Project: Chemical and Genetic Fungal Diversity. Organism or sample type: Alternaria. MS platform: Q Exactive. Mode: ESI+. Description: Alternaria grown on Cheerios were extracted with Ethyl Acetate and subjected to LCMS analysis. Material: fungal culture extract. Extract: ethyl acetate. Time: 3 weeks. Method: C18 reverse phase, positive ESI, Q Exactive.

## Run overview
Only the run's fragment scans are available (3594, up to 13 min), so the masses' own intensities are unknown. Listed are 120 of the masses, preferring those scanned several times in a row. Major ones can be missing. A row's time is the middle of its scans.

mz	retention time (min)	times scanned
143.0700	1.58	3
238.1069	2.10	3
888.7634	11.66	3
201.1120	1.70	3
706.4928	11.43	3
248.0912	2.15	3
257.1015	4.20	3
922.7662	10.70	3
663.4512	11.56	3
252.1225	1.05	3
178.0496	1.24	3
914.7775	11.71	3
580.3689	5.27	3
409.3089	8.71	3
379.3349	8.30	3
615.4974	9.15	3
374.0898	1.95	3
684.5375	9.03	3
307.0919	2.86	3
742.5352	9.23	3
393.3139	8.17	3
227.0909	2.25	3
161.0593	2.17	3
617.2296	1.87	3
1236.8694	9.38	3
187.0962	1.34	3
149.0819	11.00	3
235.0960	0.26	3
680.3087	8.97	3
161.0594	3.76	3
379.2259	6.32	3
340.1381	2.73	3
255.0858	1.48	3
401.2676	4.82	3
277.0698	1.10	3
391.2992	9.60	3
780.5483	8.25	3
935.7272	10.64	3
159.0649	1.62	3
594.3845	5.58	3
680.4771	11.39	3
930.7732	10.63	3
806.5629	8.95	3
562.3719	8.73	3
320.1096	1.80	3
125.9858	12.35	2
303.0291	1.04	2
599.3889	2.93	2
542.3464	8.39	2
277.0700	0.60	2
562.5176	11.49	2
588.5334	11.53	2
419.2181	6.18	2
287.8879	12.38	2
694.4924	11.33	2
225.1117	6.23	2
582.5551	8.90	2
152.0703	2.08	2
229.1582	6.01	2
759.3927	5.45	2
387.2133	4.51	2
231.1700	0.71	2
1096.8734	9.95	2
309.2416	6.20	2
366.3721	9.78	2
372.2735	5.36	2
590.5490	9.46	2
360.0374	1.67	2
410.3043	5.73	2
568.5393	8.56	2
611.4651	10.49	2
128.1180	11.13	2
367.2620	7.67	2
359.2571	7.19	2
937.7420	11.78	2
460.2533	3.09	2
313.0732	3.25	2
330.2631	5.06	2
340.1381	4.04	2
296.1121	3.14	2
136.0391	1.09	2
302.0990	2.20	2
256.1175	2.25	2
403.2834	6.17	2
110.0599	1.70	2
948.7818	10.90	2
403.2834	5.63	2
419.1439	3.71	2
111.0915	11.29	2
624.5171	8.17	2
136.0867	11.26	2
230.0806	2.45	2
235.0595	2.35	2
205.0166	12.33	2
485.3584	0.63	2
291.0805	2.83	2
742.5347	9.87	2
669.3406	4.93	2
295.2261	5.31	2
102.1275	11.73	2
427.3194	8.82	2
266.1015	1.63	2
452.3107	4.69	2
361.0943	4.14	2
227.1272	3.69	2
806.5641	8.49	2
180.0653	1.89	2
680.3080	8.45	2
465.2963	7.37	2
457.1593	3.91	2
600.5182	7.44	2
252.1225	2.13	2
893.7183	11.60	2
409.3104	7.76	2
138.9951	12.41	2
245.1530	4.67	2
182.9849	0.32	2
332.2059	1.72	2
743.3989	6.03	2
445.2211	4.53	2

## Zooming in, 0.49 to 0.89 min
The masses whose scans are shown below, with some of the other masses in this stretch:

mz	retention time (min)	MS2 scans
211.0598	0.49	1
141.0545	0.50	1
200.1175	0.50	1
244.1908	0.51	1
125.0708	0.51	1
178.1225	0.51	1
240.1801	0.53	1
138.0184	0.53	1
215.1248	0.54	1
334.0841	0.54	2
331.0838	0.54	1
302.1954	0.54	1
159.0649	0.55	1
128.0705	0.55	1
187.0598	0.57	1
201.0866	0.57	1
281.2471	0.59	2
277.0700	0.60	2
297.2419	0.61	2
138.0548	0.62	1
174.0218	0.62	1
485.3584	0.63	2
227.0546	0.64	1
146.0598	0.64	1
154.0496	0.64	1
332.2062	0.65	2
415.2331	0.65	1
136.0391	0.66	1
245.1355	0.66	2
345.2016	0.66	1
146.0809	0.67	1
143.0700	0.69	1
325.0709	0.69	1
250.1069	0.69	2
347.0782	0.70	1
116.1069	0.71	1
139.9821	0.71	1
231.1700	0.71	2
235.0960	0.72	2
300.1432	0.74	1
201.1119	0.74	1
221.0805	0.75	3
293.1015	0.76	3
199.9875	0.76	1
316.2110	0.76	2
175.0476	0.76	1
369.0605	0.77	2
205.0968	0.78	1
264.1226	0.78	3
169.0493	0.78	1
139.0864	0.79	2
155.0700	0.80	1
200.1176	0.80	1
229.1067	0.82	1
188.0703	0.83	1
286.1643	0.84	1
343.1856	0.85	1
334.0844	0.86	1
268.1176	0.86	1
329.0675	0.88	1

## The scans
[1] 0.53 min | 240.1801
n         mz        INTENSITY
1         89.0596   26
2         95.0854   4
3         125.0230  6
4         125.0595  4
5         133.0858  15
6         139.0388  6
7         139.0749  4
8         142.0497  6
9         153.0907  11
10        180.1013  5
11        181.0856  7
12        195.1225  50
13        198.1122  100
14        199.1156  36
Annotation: Ion formula probably C10H26NO5+. This scan alone may not settle the call. Some main peaks are unassigned, so the spectrum may be mixed.

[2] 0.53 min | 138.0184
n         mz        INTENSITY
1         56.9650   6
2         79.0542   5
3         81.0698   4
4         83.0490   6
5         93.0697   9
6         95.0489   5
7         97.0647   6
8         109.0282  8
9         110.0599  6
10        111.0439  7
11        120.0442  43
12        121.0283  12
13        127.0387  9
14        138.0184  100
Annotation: Ion formula probably C6H4NO3+. Possibly formed in the source.

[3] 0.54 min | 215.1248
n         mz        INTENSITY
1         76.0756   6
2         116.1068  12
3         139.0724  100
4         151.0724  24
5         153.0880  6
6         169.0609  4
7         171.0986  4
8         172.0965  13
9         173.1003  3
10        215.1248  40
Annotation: Tentatively 2-N,4-N-bis(methoxymethyl)-1,3,5-triazine-2,4,6-triamine, COCNc1nc(N)nc(NCOC)n1 (C7H14N6O2, [M+H]+). Class: Triazines.
Peak assignments:
- 215.1248 precursor
- 76.0756 C3H10NO+
Structure candidates for C7H14N6O2 [M+H]+, most likely first:
- 2-N,4-N-bis(methoxymethyl)-1,3,5-triazine-2,4,6-triamine, COCNc1nc(N)nc(NCOC)n1 0.67
- 2-N,2-N-bis(methoxymethyl)-1,3,5-triazine-2,4,6-triamine, COCN(COC)c1nc(N)nc(N)n1 0.10
- not listed 0.23

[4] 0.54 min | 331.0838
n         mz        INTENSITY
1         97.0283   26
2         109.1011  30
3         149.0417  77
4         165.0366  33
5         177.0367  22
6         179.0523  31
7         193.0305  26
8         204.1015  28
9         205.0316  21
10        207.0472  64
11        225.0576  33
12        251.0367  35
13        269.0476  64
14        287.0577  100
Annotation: Fragments with one fitting formula: 109.1011 C8H13+, 97.0283 C5H5O2+. Candidate ion formulas, none certain: C14H19O7S+ 0.25.

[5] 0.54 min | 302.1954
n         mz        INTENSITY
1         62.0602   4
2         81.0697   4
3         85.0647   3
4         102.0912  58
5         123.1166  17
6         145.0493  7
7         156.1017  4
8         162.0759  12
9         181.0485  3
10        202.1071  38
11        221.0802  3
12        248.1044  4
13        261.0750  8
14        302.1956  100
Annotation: Tentatively CC1(C)CC(O)CC(C)(C)N1CCOC(=O)CCC(=O)O or a related isomer (C15H27NO5, [M+H]+).
Peak assignments:
- 302.1956 precursor
- 202.1071 C9H16NO4+
- 162.0759 C6H12NO4+
- 156.1017 C8H14NO2+
- 145.0493 C6H9O4+
- 123.1166 C9H15+
- 102.0912 C5H12NO+
- 85.0647 C5H9O+
- 81.0697 C6H9+
- 62.0602 C2H8NO+
Structure candidates for C15H27NO5 [M+H]+, most likely first:
- CC1(C)CC(O)CC(C)(C)N1CCOC(=O)CCC(=O)O 0.29
- CC1(C)CC(OC(=O)CCC(=O)O)CC(C)(C)N1CCO 0.03
- not listed 0.68

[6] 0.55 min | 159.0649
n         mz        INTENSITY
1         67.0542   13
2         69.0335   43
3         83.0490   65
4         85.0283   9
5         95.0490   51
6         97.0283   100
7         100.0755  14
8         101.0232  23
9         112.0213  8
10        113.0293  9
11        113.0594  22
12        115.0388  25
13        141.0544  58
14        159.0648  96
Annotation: Composition C7H11O4+; not identified further.
Peak assignments:
- 159.0648 precursor
- 141.0544 C7H9O3+ (loss of H2O)
- 115.0388 C5H7O3+ (loss of C2H4O)
- 113.0594 C6H9O2+ (loss of CH2O2)
- 101.0232 C4H5O3+ (loss of C3H6O)
- 97.0283 C5H5O2+ (loss of C2H6O2)
- 95.0490 C6H7O+ (loss of CH2O2 + H2O)
- 85.0283 C4H5O2+ (loss of C3H6O2)
- 83.0490 C5H7O+ (loss of C2H4O3)
- 69.0335 C4H5O+ (loss of C3H6O3)
- 67.0542 C5H7+ (loss of C2H4O4)

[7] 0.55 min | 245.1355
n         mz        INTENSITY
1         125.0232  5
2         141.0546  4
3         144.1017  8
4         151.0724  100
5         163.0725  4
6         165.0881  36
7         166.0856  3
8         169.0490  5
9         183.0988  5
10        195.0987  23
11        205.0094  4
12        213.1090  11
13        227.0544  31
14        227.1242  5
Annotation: Ion formula probably C8H17N6O3+. This scan alone may not settle the call.
Peak assignments:
- 227.1242 C8H15N6O2+ (loss of H2O)
- 213.1090 C7H13N6O2+ (loss of CH4O)
- 195.0987 C7H11N6O+
- 183.0988 C6H11N6O+ (loss of C2H6O2)
- 165.0881 C6H9N6+
Structure candidates for C8H16N6O3 [M+H]+, most likely first:
- COCNc1nc(NCO)nc(NCOC)n1 0.21
- COCN(COC)c1nc(N)nc(NCO)n1 0.10
- not listed 0.69

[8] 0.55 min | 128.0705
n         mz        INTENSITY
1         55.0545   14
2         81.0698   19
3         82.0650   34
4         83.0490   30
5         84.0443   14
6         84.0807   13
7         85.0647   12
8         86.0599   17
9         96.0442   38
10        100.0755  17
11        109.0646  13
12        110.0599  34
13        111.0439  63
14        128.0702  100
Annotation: Composition C6H10NO2+; not identified further.
Peak assignments:
- 128.0702 precursor
- 111.0439 C6H7O2+ (loss of NH3)
- 110.0599 C6H8NO+ (loss of H2O)
- 100.0755 C5H10NO+ (loss of CO)
- 96.0442 C5H6NO+ (loss of CH4O)
- 86.0599 C4H8NO+ (loss of C2H2O)
- 85.0647 C5H9O+ (loss of HNCO)
- 84.0807 C5H10N+ (loss of CO2)
- 84.0443 C4H6NO+ (loss of C2H4O)
- 83.0490 C5H7O+ (loss of CH3NO)
- 82.0650 C5H8N+ (loss of CH2O2)
- 55.0545 C4H7+ (loss of C2H3NO2)

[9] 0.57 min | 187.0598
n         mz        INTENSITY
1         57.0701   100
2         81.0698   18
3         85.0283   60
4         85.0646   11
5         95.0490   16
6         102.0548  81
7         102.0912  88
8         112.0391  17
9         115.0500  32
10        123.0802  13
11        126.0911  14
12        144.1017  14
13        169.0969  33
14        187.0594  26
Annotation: Composition C8H11O5+; not identified further. This scan alone may not settle the call.

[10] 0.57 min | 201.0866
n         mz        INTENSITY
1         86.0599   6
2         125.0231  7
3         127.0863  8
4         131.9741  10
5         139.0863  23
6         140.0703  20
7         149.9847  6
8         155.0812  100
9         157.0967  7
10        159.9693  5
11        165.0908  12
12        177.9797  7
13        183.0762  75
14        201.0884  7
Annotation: Ion C8H13N2O4+, likely [M+H]+ of C8H12N2O4; structure open.
Peak assignments:
- 201.0884 precursor
- 183.0762 C8H11N2O3+ (loss of H2O)
- 157.0967 C7H13N2O2+ (loss of CO2)
- 155.0812 C7H11N2O2+ (loss of CH2O2)
- 140.0703 C7H10NO2+ (loss of CH3NO2)
- 139.0863 C7H11N2O+ (loss of CH2O3)
- 127.0863 C6H11N2O+ (loss of C2H2O3)
- 125.0231 C6H5O3+ (loss of C2H8N2O)
- 86.0599 C4H8NO+

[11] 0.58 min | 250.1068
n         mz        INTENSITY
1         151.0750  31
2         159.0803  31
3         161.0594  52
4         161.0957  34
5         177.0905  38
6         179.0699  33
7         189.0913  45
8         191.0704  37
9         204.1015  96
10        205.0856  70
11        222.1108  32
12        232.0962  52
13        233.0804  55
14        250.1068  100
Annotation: Composition C13H16NO4+; not identified further.
Peak assignments:
- 250.1068 precursor
- 233.0804 C13H13O4+ (loss of NH3)
- 232.0962 C13H14NO3+ (loss of H2O)
- 205.0856 C12H13O3+ (loss of CH3NO)
- 204.1015 C12H14NO2+ (loss of CH2O2)
- 191.0704 C11H11O3+ (loss of C2H5NO)
- 189.0913 C12H13O2+ (loss of CH3NO2)
- 179.0699 C10H11O3+ (loss of C3H5NO)
- 177.0905 C11H13O2+ (loss of C2H3NO2)
- 161.0957 C11H13O+ (loss of C2H3NO3)
- 161.0594 C10H9O2+ (loss of C3H7NO2)
- 159.0803 C11H11O+ (loss of C2H5NO3)
- 151.0750 C9H11O2+ (loss of C4H5NO2)

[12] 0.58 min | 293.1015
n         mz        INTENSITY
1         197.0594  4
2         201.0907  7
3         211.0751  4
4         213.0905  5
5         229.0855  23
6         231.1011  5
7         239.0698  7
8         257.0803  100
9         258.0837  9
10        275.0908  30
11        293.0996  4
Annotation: Neutral formula C15H16O6 ([M+H]+); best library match Altenuene, SMILES Oc1cc(OC)cc2c1C(=O)OC1(C)CC(O)C(O)C=C21. Belongs to Organoheterocyclic compounds / Benzopyrans.
Peak assignments:
- 293.0996 precursor
- 275.0908 C15H15O5+ (loss of H2O)
- 257.0803 C15H13O4+ (loss of 2 H2O)
- 239.0698 C15H11O3+ (loss of 3 H2O)
- 231.1011 C14H15O3+ (loss of CH2O3)
- 229.0855 C14H13O3+ (loss of CH2O2 + H2O)
- 213.0905 C14H13O2+ (loss of CH4O4)
- 211.0751 C14H11O2+
- 201.0907 C13H13O2+ (loss of C2H4O4)
- 197.0594 C13H9O2+

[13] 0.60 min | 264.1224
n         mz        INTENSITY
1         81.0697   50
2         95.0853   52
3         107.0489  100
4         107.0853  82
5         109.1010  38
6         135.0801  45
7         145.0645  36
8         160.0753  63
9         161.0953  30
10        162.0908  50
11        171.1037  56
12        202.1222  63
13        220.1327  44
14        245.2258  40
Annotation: Composition C14H18NO4+; not identified further.
Peak assignments:
- 220.1327 C13H18NO2+ (loss of CO2)
- 202.1222 C13H16NO+ (loss of CH2O3)
- 171.1037 C12H13N+•
- 162.0908 C10H12NO+
- 161.0953 C11H13O+
- 160.0753 C10H10NO+
- 145.0645 C10H9O+
- 135.0801 C9H11O+
- 109.1010 C8H13+
- 107.0853 C8H11+
- 107.0489 C7H7O+
- 95.0853 C7H11+
- 81.0697 C6H9+

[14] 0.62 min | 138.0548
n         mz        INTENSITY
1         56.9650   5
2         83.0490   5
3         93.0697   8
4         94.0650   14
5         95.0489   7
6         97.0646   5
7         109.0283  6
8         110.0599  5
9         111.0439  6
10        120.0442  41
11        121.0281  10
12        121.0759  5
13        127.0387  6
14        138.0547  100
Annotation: Composition C7H8NO2+; not identified further.
Peak assignments:
- 138.0547 precursor
- 121.0281 C7H5O2+ (loss of NH3)
- 120.0442 C7H6NO+ (loss of H2O)
- 111.0439 C6H7O2+ (loss of HCN)
- 110.0599 C6H8NO+ (loss of CO)
- 109.0283 C6H5O2+ (loss of CH3N)
- 95.0489 C6H7O+ (loss of HNCO)
- 94.0650 C6H8N+ (loss of CO2)
- 83.0490 C5H7O+ (loss of C2HNO)

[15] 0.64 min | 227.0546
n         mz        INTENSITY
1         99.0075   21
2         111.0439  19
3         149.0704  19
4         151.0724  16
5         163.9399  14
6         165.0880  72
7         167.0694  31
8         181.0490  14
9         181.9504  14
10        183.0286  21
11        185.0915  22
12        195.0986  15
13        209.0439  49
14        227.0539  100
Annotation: Composition C10H11O6+; not identified further.

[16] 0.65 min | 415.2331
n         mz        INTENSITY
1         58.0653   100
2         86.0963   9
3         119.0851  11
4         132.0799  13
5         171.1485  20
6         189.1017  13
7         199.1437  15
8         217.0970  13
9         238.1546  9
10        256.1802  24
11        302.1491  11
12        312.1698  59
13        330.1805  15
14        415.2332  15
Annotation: [M+H]+, C22H30N4O4, CC(C)CC1NC(=O)C(C)N(C)C(=O)CNC(=O)C(=Cc2ccccc2)N(C)C1=O, Tentoxin [level 2] Regioisomers cannot be ruled out by MS2.
Peak assignments:
- 415.2332 precursor
- 330.1805 C18H24N3O3+ (loss of C4H7NO)
- 312.1698 C18H22N3O2+
- 302.1491 C16H20N3O3+
- 256.1802 C16H22N3+
- 238.1546 C12H20N3O2+
- 217.0970 C12H13N2O2+
- 199.1437 C10H19N2O2+
- 189.1017 C11H13N2O+
- 171.1485 C9H19N2O+
- 132.0799 C9H10N+
- 86.0963 C5H12N+
- 58.0653 C3H8N+

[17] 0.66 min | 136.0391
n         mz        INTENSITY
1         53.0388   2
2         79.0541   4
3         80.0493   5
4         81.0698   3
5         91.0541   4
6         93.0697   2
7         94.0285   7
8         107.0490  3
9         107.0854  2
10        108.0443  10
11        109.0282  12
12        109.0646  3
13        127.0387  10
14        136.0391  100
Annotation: Composition C7H6NO2+; not identified further.
Peak assignments:
- 136.0391 precursor
- 109.0282 C6H5O2+ (loss of HCN)
- 108.0443 C6H6NO+ (loss of CO)
- 94.0285 C5H4NO+ (loss of C2H2O)
- 80.0493 C5H6N+ (loss of C2O2)
- 53.0388 C4H5+ (loss of C3HNO2)

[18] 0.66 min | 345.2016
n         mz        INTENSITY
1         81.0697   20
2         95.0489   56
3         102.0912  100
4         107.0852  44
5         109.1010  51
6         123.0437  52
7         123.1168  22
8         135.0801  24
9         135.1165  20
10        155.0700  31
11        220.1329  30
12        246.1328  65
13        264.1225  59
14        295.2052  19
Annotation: C16H29N2O6+ fits the precursor's mass; [M+H]+ of C16H28N2O6. Structure not assigned.
Peak assignments:
- 264.1225 C14H18NO4+
- 246.1328 C11H20NO5+ (loss of C5H9NO)
- 220.1329 C13H18NO2+
- 155.0700 C8H11O3+
- 135.1165 C10H15+
- 135.0801 C9H11O+
- 123.1168 C9H15+
- 123.0437 C7H7O2+
- 109.1010 C8H13+
- 107.0852 C8H11+
- 102.0912 C5H12NO+
- 95.0489 C6H7O+
- 81.0697 C6H9+

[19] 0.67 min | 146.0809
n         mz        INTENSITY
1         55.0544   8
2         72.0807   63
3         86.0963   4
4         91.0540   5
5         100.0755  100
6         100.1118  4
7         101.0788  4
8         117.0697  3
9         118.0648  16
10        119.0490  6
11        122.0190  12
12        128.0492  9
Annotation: Ion C6H12NO3+, likely [M+H]+ of C6H11NO3; structure open. Class: Carboxylic acids and derivatives.
Peak assignments:
- 100.0755 C5H10NO+ (loss of CH2O2)
- 72.0807 C4H10N+ (loss of C2H2O3)
- 55.0544 C4H7+ (loss of C2H5NO3)
Structure candidates for C6H11NO3 [M+H]+, most likely first:
- 2-formamido-3-methylbutanoic acid, CC(C)C(NC=O)C(=O)O 0.48
- not listed 0.52

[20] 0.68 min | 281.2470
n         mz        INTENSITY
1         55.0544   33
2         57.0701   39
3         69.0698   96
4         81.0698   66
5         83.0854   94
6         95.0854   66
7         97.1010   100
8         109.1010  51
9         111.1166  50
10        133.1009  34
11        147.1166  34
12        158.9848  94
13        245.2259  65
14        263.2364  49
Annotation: Composition C18H33O2+; not identified further. Class: Fatty Acyls.
Peak assignments:
- 263.2364 C18H31O+ (loss of H2O)
- 245.2259 C18H29+ (loss of 2 H2O)
- 147.1166 C11H15+
- 133.1009 C10H13+
- 111.1166 C8H15+
- 109.1010 C8H13+
- 97.1010 C7H13+
- 95.0854 C7H11+
- 83.0854 C6H11+
- 81.0698 C6H9+
- 69.0698 C5H9+
- 57.0701 C4H9+
- 55.0544 C4H7+

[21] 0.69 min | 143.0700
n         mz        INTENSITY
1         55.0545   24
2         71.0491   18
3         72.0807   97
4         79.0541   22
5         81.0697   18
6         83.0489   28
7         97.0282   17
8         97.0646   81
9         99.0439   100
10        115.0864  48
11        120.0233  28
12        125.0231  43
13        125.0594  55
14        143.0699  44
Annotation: Composition C7H11O3+; not identified further.
Peak assignments:
- 143.0699 precursor
- 125.0594 C7H9O2+ (loss of H2O)
- 99.0439 C5H7O2+ (loss of C2H4O)
- 97.0646 C6H9O+ (loss of CH2O2)
- 97.0282 C5H5O2+ (loss of C2H6O)
- 83.0489 C5H7O+ (loss of C2H4O2)
- 81.0697 C6H9+ (loss of CH2O3)
- 79.0541 C6H7+ (loss of CH2O2 + H2O)
- 71.0491 C4H7O+ (loss of C3H4O2)
- 55.0545 C4H7+ (loss of C3H4O3)

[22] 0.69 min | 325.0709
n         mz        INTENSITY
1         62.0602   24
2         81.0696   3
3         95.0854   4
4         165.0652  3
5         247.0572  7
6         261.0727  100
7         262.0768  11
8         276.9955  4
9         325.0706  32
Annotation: Fragments with one fitting formula: 62.0602 C2H8NO+.

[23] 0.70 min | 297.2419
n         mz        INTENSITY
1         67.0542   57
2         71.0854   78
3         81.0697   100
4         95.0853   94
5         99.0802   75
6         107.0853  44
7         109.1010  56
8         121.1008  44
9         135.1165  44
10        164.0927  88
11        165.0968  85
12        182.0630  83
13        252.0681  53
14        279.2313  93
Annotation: Composition C18H33O3+; not identified further.
Peak assignments:
- 279.2313 C18H31O2+ (loss of H2O)
- 135.1165 C10H15+
- 121.1008 C9H13+
- 109.1010 C8H13+
- 107.0853 C8H11+
- 99.0802 C6H11O+
- 95.0853 C7H11+
- 81.0697 C6H9+
- 71.0854 C5H11+
- 67.0542 C5H7+

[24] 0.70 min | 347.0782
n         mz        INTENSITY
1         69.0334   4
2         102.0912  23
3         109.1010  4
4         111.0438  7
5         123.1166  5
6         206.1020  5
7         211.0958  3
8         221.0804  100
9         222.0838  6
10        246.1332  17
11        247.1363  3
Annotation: Fragments with one fitting formula: 123.1166 C9H15+, 111.0438 C6H7O2+, 102.0912 C5H12NO+.

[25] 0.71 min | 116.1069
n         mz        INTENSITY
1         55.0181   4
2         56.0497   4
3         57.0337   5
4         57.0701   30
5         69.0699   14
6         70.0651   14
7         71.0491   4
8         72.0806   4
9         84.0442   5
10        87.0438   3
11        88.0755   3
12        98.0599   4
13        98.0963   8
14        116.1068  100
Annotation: Composition C6H14NO+; not identified further.
Peak assignments:
- 116.1068 precursor
- 98.0963 C6H12N+ (loss of H2O)
- 88.0755 C4H10NO+ (loss of C2H4)
- 72.0806 C4H10N+ (loss of C2H4O)
- 71.0491 C4H7O+ (loss of C2H7N)
- 70.0651 C4H8N+ (loss of C2H6O)
- 69.0699 C5H9+ (loss of CH5NO)
- 57.0701 C4H9+ (loss of C2H5NO)
- 57.0337 C3H5O+ (loss of C3H9N)
- 56.0497 C3H6N+ (loss of C3H8O)
- 55.0181 C3H3O+

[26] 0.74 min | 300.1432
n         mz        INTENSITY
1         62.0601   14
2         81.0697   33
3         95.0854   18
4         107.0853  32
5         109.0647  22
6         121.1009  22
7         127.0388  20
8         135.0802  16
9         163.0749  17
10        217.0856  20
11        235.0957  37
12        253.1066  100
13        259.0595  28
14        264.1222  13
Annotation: Composition C14H22NO6+; not identified further.
Peak assignments:
- 264.1222 C14H18NO4+ (loss of 2 H2O)
- 253.1066 C13H17O5+ (loss of CH5NO)
- 235.0957 C13H15O4+
- 217.0856 C13H13O3+
- 163.0749 C10H11O2+
- 135.0802 C9H11O+
- 127.0388 C6H7O3+
- 121.1009 C9H13+
- 109.0647 C7H9O+
- 107.0853 C8H11+
- 95.0854 C7H11+
- 81.0697 C6H9+
- 62.0601 C2H8NO+

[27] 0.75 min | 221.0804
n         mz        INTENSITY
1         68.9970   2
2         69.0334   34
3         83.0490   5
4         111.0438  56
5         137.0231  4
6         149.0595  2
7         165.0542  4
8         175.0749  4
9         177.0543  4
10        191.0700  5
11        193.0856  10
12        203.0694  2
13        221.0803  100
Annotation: Composition C12H13O4+; not identified further.
Peak assignments:
- 221.0803 precursor
- 193.0856 C11H13O3+ (loss of CO)
- 191.0700 C11H11O3+ (loss of CH2O)
- 177.0543 C10H9O3+ (loss of C2H4O)
- 175.0749 C11H11O2+ (loss of CH2O2)
- 165.0542 C9H9O3+ (loss of C3H4O)
- 137.0231 C7H5O3+ (loss of C5H8O)
- 111.0438 C6H7O2+
- 83.0490 C5H7O+
- 69.0334 C4H5O+

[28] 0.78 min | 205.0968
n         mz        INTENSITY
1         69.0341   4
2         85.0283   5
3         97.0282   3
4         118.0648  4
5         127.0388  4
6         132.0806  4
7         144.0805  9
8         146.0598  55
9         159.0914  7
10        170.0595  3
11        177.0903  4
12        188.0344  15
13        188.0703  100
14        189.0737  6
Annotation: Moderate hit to Tryptophan, NC(Cc1c[nH]c2ccccc12)C(=O)O; C11H12N2O2 as [M+H]+. The formula is firmer than the structure. Ambiguous: O=C(O)CNCc1c[nH]c2ccccc12 fits too. (Organoheterocyclic compounds > Indoles and derivatives).
Peak assignments:
- 188.0703 C11H10NO2+ (loss of NH3)
- 170.0595 C11H8NO+ (loss of H2O + NH3)
- 159.0914 C10H11N2+ (loss of CH2O2)
- 146.0598 C9H8NO+ (loss of C2H5NO)
- 144.0805 C10H10N+ (loss of CH3NO2)
- 132.0806 C9H10N+ (loss of C2H3NO2)
- 118.0648 C8H8N+ (loss of C3H5NO2)

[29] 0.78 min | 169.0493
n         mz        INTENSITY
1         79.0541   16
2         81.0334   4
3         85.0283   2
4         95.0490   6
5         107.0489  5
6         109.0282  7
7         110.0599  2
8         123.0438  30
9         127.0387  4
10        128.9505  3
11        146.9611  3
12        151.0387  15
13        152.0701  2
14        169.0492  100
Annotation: Composition C8H9O4+; not identified further.
Peak assignments:
- 169.0492 precursor
- 151.0387 C8H7O3+ (loss of H2O)
- 127.0387 C6H7O3+ (loss of C2H2O)
- 123.0438 C7H7O2+ (loss of CH2O2)
- 109.0282 C6H5O2+ (loss of C2H4O2)
- 107.0489 C7H7O+ (loss of CH2O3)
- 95.0490 C6H7O+ (loss of C2H2O3)
- 85.0283 C4H5O2+ (loss of C4H4O2)
- 81.0334 C5H5O+ (loss of C3H4O3)
- 79.0541 C6H7+ (loss of C2H2O4)

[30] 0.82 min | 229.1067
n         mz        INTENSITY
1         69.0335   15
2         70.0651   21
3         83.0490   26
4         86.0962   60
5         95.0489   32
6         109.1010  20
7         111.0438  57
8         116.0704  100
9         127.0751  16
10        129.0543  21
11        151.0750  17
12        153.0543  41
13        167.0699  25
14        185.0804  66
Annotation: Losses from the precursor: C6H10O4 to 83.0490. Fragments with one fitting formula: 153.0543 C8H9O3+, 129.0543 C6H9O3+, 127.0751 C7H11O2+, 111.0438 C6H7O2+, 109.1010 C8H13+, 95.0489 C6H7O+, 86.0962 C5H12N+, 83.0490 C5H7O+, 70.0651 C4H8N+, 69.0335 C4H5O+. Often a marker: 86.0962 (leucine or isoleucine immonium), 70.0651 (proline immonium); isomers are possible.

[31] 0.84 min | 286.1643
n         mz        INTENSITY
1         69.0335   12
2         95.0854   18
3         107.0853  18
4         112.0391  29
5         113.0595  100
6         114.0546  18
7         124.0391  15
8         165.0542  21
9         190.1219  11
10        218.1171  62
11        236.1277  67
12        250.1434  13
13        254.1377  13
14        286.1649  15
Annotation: Ion C14H24NO5+, likely [M+H]+ of C14H23NO5; structure open.
Peak assignments:
- 286.1649 precursor
- 254.1377 C13H20NO4+ (loss of CH4O)
- 250.1434 C14H20NO3+ (loss of 2 H2O)
- 236.1277 C13H18NO3+
- 218.1171 C13H16NO2+
- 190.1219 C12H16NO+
- 124.0391 C6H6NO2+
- 114.0546 C5H8NO2+
- 113.0595 C6H9O2+
- 112.0391 C5H6NO2+
- 107.0853 C8H11+
- 95.0854 C7H11+
- 69.0335 C4H5O+

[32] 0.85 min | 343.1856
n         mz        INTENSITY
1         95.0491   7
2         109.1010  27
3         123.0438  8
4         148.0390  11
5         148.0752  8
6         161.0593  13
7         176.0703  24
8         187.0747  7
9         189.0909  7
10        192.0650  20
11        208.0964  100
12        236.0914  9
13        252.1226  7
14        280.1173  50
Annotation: Ion C16H27N2O6+, likely [M+NH4]+ of C16H23NO6; structure open.
Peak assignments:
- 280.1173 C14H18NO5+
- 252.1226 C13H18NO4+ (loss of C3H9NO2)
- 208.0964 C11H14NO3+
- 187.0747 C12H11O2+
- 176.0703 C10H10NO2+
- 161.0593 C10H9O2+
- 148.0752 C9H10NO+
- 148.0390 C8H6NO2+
- 123.0438 C7H7O2+
- 109.1010 C8H13+
- 95.0491 C6H7O+

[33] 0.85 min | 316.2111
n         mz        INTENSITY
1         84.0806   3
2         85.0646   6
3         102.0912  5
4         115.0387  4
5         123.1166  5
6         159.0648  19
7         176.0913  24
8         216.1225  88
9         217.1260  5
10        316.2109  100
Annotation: Tentatively COC(=O)CCC(=O)OCCN1C(C)(C)CC(O)CC1(C)C (C16H29NO5, [M+H]+).
Peak assignments:
- 316.2109 precursor
- 216.1225 C10H18NO4+
- 176.0913 C7H14NO4+
- 159.0648 C7H11O4+
- 123.1166 C9H15+
- 115.0387 C5H7O3+
- 102.0912 C5H12NO+
- 85.0646 C5H9O+
Structure candidates for C16H29NO5 [M+H]+, most likely first:
- COC(=O)CCC(=O)OCCN1C(C)(C)CC(O)CC1(C)C 0.66
- C=C(CC(=O)OC)OOCCN1C(C)(C)CC(O)CC1(C)C 0.06
- COC(=O)CCC(=O)OCCN1C(C)(C)CCC(O)C1(C)C 0.03
- not listed 0.25

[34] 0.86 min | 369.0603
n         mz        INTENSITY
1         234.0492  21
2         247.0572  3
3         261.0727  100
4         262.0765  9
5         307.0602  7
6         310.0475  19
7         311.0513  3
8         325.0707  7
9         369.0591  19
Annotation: Ion formula probably C20H17O3S2+.
Peak assignments:
- 369.0591 precursor
- 325.0707 C19H17OS2+ (loss of CO2)
- 310.0475 C18H14OS2+•
- 307.0602 C19H15S2+ (loss of CH2O3)
- 261.0727 C18H13S+
- 234.0492 C16H10S+•
Structure candidates for C20H16O3S2 [M+H]+, most likely first:
- CS(=O)(=O)c1ccc(C2=C(c3cc4ccccc4s3)C(=O)CC2)cc1 0.20
- not listed 0.80

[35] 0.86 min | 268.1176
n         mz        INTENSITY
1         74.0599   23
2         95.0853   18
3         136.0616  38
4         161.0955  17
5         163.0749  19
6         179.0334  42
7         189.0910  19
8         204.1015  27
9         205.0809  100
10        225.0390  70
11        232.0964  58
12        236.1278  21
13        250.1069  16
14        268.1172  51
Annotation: Composition C13H18NO5+; not identified further. This scan alone may not settle the call.
Peak assignments:
- 268.1172 precursor
- 250.1069 C13H16NO4+ (loss of H2O)
- 232.0964 C13H14NO3+ (loss of 2 H2O)
- 204.1015 C12H14NO2+ (loss of CH2O2 + H2O)
- 189.0910 C12H13O2+ (loss of CH5NO3)
- 179.0334 C9H7O4+ (loss of C4H11NO)
- 163.0749 C10H11O2+
- 161.0955 C11H13O+
- 95.0853 C7H11+
- 74.0599 C3H8NO+

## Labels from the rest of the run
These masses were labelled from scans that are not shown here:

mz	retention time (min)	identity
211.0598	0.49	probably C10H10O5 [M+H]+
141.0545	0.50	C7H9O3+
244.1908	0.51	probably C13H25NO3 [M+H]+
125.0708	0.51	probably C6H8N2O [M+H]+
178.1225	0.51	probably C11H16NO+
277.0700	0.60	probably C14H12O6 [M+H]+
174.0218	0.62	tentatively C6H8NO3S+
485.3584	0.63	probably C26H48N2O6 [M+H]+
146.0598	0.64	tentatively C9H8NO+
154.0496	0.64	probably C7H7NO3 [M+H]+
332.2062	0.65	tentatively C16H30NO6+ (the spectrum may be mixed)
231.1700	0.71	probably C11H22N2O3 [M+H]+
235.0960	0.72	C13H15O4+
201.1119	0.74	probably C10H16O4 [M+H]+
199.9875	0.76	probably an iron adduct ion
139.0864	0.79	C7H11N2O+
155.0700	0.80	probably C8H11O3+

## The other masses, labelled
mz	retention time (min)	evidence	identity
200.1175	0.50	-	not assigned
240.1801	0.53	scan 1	tentatively C10H26NO5+ (the spectrum may be mixed)
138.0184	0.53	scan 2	tentatively C6H4NO3+
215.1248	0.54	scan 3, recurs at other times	tentatively 2-N,4-N-bis(methoxymethyl)-1,3,5-triazine-2,4,6-triamine, C7H14N6O2 [M+H]+, usually a lab contaminant (perhaps background, or a peak's tail)
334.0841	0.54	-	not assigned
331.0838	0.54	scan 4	not assigned
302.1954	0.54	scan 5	tentatively CC1(C)CC(O)CC(C)(C)N1CCOC(=O)CCC(=O)O or an isomer, C15H27NO5 [M+H]+, usually a lab contaminant
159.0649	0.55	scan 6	C7H11O4+
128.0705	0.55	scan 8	C6H10NO2+
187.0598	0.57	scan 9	probably C8H11O5+
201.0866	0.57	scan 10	probably C8H12N2O4 [M+H]+
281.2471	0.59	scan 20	C18H33O2+
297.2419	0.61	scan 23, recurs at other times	C18H33O3+ (perhaps background, or a peak's tail)
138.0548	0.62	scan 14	C7H8NO2+
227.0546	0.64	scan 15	probably C10H11O6+
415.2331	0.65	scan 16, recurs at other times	putatively Tentoxin or an isomer, C22H30N4O4 [M+H]+ (perhaps background, or a peak's tail)
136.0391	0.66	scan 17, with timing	probably [M+H-H2O]+ of the molecule that gives 154.0496 (C7H7NO3)
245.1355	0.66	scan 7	tentatively C8H17N6O3+
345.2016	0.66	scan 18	probably C16H28N2O6 [M+H]+
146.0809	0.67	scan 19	probably C6H11NO3 [M+H]+
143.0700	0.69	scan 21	C7H11O3+
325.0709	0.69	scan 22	not assigned
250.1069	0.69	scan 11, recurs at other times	C13H16NO4+ (perhaps background, or a peak's tail)
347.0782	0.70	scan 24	not assigned
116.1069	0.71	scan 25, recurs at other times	C6H14NO+ (perhaps background, or a peak's tail)
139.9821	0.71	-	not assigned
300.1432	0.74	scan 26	C14H22NO6+
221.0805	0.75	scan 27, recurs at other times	C12H13O4+ (perhaps background, or a peak's tail)
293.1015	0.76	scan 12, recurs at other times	putatively Altenuene, C15H16O6 [M+H]+ (perhaps background, or a peak's tail)
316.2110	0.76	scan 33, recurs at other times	tentatively COC(=O)CCC(=O)OCCN1C(C)(C)CC(O)CC1(C)C, C16H29NO5 [M+H]+, usually a lab contaminant (perhaps background, or a peak's tail)
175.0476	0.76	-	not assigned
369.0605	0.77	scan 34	tentatively C20H17O3S2+
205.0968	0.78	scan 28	tentatively Tryptophan or an isomer, C11H12N2O2 [M+H]+
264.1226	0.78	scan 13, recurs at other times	C14H18NO4+ (perhaps background, or a peak's tail)
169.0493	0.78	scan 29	C8H9O4+
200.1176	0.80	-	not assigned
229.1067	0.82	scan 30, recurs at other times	not assigned (perhaps background, or a peak's tail)
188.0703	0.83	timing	probably [M+H-NH3]+ of the molecule that gives 205.0968 (tentatively Tryptophan or an isomer)
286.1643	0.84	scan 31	probably C14H23NO5 [M+H]+
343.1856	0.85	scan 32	probably C16H23NO6 [M+NH4]+
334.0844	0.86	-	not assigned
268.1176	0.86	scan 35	probably C13H18NO5+
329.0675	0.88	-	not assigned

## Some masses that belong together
- At 0.64 min, 2 masses probably come from one molecule, C7H7NO3: 154.0496 [M+H]+ and 136.0391 [M+H-H2O]+.
- At 0.78 min, 2 masses probably come from one molecule, tentatively Tryptophan or an isomer (C11H12N2O2): 205.0968 [M+H]+ and 188.0703 [M+H-NH3]+.